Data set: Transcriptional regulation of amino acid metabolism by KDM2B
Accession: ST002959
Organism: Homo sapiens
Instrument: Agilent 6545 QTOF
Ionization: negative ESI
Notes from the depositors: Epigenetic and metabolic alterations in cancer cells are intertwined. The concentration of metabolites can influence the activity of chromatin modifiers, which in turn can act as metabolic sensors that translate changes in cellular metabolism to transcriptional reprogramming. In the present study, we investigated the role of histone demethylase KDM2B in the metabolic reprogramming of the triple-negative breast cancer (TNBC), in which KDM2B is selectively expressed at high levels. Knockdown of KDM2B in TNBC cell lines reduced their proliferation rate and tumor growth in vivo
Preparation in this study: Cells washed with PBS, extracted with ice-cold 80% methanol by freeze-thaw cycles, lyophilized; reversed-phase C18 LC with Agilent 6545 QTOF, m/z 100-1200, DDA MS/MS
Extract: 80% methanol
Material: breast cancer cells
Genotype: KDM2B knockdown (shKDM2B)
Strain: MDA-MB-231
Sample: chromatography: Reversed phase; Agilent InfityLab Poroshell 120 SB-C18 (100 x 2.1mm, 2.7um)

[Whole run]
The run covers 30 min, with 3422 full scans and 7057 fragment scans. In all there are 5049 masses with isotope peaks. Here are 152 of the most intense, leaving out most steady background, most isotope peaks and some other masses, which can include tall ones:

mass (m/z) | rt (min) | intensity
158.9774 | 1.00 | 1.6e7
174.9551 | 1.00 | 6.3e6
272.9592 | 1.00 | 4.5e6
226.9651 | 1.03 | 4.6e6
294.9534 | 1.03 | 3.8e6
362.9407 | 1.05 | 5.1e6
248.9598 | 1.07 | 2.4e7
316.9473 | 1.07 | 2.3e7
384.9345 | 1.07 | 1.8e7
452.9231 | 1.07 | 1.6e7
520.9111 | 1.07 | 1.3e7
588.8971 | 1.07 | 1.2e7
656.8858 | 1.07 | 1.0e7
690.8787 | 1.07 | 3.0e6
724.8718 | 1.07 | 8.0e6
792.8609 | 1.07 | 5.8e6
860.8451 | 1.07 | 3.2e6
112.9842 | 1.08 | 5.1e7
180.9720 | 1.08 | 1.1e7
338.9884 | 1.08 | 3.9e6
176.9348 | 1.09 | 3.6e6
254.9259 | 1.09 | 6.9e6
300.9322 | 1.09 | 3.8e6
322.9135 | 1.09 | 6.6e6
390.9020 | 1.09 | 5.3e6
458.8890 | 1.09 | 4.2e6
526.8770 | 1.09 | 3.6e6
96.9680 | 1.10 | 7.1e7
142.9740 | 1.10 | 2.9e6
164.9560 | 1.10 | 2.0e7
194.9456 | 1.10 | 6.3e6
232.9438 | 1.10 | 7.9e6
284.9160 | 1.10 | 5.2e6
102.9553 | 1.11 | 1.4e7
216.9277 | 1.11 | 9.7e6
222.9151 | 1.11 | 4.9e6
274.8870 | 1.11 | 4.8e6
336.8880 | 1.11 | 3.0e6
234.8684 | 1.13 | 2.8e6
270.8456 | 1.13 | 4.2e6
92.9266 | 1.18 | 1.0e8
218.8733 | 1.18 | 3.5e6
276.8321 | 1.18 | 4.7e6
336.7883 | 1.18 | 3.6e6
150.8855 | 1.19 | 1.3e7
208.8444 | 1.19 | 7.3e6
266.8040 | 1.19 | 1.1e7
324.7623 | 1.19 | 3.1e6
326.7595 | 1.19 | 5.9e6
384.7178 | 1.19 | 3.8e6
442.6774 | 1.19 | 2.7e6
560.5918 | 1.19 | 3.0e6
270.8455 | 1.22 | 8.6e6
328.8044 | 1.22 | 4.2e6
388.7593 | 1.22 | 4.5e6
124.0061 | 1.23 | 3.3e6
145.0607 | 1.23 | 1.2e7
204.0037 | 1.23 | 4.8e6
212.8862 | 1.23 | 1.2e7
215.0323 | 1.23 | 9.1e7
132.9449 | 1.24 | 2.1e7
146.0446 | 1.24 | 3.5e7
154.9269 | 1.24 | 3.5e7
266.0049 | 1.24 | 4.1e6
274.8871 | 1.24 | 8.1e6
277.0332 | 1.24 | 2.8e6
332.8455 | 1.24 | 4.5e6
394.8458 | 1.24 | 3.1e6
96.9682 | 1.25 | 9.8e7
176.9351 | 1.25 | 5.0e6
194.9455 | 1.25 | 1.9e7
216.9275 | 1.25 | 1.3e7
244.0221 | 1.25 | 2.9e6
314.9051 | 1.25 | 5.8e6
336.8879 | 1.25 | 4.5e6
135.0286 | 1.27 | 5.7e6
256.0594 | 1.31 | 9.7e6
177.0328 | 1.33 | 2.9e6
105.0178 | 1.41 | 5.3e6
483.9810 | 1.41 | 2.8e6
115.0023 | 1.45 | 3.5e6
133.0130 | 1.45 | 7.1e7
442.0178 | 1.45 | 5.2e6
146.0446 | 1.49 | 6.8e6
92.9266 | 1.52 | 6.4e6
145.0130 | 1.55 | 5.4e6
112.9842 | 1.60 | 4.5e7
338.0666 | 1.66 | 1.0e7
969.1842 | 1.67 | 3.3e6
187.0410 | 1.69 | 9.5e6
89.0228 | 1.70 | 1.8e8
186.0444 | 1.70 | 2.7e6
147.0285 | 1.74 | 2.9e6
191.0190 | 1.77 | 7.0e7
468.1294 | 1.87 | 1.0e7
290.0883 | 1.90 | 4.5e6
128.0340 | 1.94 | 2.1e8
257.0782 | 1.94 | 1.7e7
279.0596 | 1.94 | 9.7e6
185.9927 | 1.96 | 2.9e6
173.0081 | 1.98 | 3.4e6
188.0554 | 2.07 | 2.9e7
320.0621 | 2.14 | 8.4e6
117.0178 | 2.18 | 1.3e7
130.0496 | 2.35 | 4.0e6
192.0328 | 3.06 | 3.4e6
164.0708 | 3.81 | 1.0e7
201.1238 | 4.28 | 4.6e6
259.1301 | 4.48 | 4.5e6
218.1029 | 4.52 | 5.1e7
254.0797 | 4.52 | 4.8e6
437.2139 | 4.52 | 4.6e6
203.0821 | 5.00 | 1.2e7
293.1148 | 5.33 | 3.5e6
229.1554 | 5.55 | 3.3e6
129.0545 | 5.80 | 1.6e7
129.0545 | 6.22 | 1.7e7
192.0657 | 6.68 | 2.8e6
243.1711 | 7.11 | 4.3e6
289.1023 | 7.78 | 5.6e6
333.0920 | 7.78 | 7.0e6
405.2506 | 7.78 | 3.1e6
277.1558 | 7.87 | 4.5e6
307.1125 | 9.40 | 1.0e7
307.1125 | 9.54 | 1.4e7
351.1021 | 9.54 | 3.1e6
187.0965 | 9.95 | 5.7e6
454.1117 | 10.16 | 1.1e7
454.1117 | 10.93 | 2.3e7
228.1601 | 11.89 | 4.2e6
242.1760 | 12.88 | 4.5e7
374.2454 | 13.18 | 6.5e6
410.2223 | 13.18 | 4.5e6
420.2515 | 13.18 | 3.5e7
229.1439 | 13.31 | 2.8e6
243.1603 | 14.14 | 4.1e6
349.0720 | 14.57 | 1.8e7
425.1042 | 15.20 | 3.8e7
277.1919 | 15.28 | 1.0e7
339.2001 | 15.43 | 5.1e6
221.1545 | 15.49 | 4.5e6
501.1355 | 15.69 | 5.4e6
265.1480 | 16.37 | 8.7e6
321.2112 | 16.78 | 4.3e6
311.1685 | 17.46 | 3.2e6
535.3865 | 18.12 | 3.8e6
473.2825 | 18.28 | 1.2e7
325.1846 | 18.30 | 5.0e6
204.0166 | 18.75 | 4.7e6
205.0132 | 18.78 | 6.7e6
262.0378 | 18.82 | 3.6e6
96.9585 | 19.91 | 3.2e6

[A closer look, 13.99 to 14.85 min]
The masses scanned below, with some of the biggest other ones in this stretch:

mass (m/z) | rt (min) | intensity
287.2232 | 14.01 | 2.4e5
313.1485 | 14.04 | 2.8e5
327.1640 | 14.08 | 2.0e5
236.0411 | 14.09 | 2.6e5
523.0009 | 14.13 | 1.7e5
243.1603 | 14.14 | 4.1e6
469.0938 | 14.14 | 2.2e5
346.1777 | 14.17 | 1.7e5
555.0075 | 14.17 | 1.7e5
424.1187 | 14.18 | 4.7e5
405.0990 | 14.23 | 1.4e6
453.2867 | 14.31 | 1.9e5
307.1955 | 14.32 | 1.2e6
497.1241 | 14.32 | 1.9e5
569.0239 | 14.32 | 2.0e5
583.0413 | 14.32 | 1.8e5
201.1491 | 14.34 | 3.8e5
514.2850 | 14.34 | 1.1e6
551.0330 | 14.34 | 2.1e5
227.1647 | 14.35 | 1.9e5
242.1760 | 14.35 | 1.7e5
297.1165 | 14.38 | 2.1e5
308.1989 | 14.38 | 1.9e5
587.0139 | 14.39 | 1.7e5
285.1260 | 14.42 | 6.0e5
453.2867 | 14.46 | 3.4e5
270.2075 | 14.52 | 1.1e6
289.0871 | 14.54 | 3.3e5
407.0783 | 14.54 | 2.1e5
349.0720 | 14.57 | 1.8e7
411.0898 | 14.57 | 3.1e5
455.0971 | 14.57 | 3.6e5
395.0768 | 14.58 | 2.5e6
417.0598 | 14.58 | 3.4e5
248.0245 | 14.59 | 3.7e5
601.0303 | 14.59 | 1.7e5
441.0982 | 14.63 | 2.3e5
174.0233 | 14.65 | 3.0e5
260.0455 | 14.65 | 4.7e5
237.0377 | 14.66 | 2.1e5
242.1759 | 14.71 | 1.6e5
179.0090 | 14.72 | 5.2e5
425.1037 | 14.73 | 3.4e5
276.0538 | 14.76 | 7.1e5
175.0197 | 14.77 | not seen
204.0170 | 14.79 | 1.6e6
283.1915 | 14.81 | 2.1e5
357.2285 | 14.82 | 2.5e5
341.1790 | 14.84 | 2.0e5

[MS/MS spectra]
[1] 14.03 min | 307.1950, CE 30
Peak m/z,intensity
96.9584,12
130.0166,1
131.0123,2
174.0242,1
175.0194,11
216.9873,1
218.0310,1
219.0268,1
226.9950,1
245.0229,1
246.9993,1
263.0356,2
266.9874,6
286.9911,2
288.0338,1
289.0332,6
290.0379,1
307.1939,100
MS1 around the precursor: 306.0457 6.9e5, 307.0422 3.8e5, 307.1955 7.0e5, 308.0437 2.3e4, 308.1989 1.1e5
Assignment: C15H31O4S-; most likely C15H32O4S as [M-H]-. No structure assigned.

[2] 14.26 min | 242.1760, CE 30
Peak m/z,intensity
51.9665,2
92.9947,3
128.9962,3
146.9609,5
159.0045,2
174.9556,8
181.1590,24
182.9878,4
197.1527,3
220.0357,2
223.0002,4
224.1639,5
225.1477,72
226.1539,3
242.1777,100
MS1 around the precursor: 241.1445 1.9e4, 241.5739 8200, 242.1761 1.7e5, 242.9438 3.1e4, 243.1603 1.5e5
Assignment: Neutral losses: NH3 to 225.1477. Tentative formulas, best first: C13H24NO3- 0.94. The first would be C13H25NO3 as [M-H]-. If C13H24NO3-: assigned product ions: 225.1477 C13H21O3-, 224.1639 C13H22NO2-, 197.1527 C12H21O2-, 181.1590 C12H21O-. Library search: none.

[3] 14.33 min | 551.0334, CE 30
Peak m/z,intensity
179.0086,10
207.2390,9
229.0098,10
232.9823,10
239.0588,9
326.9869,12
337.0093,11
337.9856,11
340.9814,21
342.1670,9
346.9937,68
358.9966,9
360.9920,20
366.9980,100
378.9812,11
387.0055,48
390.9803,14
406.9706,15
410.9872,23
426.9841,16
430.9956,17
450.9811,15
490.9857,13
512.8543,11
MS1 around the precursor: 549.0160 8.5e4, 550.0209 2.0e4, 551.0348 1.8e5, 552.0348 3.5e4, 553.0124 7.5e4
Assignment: Formula: undetermined. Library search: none.

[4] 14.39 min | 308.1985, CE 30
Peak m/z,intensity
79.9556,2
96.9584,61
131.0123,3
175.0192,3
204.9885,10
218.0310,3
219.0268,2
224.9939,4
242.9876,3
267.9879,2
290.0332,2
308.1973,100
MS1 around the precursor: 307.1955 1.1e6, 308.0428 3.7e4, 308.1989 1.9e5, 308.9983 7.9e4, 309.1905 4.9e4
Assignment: Best ion formula, uncertain: C15H31O4S-. What was isolated is the M+1 isotope of that ion. (p = 0.72)

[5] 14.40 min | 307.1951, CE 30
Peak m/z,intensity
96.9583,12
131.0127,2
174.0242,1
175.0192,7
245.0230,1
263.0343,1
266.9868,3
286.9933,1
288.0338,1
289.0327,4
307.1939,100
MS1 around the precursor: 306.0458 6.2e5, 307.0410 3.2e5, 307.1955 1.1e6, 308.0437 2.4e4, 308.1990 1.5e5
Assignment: C15H31O4S-; most likely C15H32O4S as [M-H]-. No structure assigned.

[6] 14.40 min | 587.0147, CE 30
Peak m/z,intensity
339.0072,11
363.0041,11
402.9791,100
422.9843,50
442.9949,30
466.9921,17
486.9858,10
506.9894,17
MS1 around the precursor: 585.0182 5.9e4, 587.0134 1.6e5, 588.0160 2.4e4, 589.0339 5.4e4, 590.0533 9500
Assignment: Reads as inorganic or metal-containing ion. A better scan would help confirm this. (p = 0.78)

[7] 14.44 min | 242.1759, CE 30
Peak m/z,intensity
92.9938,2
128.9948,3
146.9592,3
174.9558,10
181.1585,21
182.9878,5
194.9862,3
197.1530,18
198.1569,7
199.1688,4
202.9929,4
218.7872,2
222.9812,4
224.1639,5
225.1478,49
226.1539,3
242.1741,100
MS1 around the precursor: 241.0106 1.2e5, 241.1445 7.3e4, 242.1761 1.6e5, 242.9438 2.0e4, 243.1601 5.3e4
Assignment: C13H24NO3-; most likely C13H25NO3 as [M-H]-. No structure assigned. (p = 0.94).
Fragment ions: 181.1585 C12H21O- | 197.1530 C12H21O2- | 199.1688 C12H23O2- | 224.1639 C13H22NO2- | 225.1478 C13H21O3- | 242.1741 C13H24NO3- (precursor)
Ranked candidates for C13H25NO3 [M-H]-: 13-amino-13-oxotridecanoic acid, NC(=O)CCCCCCCCCCCC(=O)O (in silico) 0.18 | not listed 0.82

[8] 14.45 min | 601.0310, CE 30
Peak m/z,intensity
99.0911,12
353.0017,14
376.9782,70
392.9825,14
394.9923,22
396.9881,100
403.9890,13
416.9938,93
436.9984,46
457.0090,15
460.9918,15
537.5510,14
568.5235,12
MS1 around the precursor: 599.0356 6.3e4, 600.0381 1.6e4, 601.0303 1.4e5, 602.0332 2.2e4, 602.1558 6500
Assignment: Tentative formulas, best first: C16H18N4O19P- 0.11. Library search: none.

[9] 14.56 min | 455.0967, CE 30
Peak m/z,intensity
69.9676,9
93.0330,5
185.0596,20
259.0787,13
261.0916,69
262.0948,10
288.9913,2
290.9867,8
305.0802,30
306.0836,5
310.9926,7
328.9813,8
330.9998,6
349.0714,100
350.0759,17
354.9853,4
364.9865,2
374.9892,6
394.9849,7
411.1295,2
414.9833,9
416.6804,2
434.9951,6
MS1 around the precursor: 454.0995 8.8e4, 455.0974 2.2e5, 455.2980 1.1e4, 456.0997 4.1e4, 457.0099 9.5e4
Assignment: Tentative formulas, best first: C22H14F3N4O4- 0.11. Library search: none.

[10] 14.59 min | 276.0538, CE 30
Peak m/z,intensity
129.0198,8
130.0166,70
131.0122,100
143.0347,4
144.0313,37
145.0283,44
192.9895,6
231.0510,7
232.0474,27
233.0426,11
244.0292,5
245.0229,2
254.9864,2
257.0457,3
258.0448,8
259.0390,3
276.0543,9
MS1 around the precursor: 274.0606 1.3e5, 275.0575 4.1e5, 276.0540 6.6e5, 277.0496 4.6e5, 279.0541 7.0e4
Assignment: Tentative formulas, best first: C13H11ClN3O2- 0.26. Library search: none.

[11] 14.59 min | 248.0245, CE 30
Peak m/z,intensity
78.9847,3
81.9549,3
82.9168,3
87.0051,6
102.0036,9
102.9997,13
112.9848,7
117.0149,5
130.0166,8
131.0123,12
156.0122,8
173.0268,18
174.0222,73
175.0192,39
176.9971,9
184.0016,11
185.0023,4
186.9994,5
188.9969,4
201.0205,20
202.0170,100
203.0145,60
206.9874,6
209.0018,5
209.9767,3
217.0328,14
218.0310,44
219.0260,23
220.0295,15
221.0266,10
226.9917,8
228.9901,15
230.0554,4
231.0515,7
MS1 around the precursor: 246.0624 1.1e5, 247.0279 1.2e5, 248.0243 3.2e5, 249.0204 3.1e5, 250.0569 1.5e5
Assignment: Neutral losses: CH2O2 to 202.0170, C2H2O3 to 174.0222. Formula: undetermined. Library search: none.

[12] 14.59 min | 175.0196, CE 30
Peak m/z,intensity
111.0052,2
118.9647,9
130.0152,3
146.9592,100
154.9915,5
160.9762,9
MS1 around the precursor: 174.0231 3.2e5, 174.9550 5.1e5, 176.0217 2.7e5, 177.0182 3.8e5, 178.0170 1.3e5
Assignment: Reads as inorganic or metal-containing ion. (p = 0.80)

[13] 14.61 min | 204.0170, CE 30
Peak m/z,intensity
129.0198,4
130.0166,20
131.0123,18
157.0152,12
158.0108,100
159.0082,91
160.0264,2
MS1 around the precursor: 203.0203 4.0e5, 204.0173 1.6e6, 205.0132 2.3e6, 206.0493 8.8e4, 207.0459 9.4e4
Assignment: Neutral losses: CH2O2 to 158.0108, C2H2O3 to 130.0166. Formula: undetermined. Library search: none.

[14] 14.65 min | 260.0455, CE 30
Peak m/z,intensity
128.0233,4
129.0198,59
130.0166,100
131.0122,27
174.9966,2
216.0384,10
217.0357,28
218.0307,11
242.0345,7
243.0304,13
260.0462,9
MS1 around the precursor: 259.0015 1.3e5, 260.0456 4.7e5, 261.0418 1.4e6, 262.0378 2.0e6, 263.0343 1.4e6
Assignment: Formula: undetermined. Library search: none.

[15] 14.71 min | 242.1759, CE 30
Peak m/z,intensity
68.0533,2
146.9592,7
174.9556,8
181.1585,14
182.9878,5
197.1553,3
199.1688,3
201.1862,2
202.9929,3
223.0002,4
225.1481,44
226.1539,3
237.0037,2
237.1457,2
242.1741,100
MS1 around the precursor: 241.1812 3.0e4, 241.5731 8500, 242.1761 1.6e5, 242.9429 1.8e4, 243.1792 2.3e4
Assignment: C13H24NO3-; most likely C13H25NO3 as [M-H]-. No structure assigned. (p = 0.95).
Fragment ions: 181.1585 C12H21O- | 199.1688 C12H23O2- | 225.1481 C13H21O3- | 242.1741 C13H24NO3- (precursor)
Ranked candidates for C13H25NO3 [M-H]-: 13-amino-13-oxotridecanoic acid, NC(=O)CCCCCCCCCCCC(=O)O (in silico) 0.18 | not listed 0.82

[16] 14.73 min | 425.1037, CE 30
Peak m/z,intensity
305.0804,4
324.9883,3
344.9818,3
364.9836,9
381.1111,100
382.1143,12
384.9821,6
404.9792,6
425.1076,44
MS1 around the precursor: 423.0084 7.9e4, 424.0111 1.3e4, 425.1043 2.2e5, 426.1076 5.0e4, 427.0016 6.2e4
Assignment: Neutral losses: CO2 to 381.1111. Tentative formulas, best first: C26H17O6- 0.36. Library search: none.

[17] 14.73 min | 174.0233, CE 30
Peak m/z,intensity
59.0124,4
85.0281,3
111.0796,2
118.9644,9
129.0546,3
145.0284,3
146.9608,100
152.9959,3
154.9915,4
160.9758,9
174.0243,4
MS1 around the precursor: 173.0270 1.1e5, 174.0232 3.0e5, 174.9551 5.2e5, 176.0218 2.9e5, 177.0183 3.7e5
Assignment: Reads as inorganic or metal-containing ion. (p = 0.80)

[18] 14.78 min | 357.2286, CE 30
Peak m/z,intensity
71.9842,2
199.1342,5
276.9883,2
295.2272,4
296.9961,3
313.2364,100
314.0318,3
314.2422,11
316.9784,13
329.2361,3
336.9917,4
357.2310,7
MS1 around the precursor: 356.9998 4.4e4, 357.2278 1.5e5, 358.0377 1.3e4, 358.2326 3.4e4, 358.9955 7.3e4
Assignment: Composition C19H33O6-; not identified further. Another ion of the same compound would help confirm this. (p = 0.94).
Fragment ions: 313.2364 C18H33O4-

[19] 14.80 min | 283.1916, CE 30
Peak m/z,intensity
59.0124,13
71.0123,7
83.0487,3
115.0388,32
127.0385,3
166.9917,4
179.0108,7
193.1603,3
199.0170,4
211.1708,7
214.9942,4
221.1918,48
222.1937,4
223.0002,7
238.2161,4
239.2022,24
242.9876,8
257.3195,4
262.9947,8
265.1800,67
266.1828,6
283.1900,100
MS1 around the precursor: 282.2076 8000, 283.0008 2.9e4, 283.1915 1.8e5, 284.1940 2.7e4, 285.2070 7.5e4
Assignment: C16H27O4-; most likely C16H28O4 as [M-H]-. No structure assigned.

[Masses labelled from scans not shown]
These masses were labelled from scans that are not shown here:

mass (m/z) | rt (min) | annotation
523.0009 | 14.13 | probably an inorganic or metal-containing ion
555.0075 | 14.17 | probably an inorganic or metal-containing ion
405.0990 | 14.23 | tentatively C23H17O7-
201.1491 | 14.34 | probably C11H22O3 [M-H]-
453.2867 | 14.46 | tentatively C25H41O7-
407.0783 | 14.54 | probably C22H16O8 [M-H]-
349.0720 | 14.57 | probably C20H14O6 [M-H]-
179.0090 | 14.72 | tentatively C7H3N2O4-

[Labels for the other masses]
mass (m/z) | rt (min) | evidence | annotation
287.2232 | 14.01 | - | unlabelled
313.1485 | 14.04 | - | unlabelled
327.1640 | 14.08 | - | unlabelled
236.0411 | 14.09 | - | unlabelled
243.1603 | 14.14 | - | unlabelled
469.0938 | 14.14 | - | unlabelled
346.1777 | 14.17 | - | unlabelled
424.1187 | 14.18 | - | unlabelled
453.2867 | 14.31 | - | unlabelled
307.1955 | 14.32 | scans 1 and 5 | probably C15H32O4S [M-H]-
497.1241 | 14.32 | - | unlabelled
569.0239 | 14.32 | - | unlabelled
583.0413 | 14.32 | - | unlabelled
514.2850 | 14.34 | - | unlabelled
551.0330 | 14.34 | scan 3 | unlabelled
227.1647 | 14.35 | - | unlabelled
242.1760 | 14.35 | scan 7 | probably C13H25NO3 [M-H]-
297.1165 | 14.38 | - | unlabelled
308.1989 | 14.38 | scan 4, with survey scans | probably an isotope peak of 307.1955
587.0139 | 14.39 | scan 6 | probably an inorganic or metal-containing ion
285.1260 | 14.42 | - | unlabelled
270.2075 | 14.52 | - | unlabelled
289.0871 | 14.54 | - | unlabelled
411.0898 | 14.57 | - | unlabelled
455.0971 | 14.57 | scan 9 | unlabelled
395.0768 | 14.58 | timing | probably [M+HCOO]- of the molecule that gives 349.0720 (C20H14O6)
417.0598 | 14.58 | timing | probably [M-H+HCOONa]- of the molecule that gives 349.0720 (C20H14O6)
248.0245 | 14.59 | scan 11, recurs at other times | unlabelled (perhaps background, or a peak's tail)
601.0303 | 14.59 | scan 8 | unlabelled
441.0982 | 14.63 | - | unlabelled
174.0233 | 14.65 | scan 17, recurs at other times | probably an inorganic or metal-containing ion (perhaps background, or a peak's tail)
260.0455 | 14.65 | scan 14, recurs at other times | unlabelled (perhaps background, or a peak's tail)
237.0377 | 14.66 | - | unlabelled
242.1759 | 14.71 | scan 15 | probably C13H25NO3 [M-H]-
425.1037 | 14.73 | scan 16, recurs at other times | unlabelled (perhaps background, or a peak's tail)
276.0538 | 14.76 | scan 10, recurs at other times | unlabelled (perhaps background, or a peak's tail)
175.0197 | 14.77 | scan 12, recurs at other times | probably an inorganic or metal-containing ion (not in the survey scan, so doubtful) (perhaps background, or a peak's tail)
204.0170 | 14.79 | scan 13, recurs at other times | unlabelled (perhaps background, or a peak's tail)
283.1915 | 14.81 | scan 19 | probably C16H28O4 [M-H]-
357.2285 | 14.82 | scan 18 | probably C19H33O6-
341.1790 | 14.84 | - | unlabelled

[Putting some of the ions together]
- At 14.57 min, 3 masses probably come from one molecule, C20H14O6: 349.0720 [M-H]-, 395.0768 [M+HCOO]- and 417.0598 [M-H+HCOONa]-.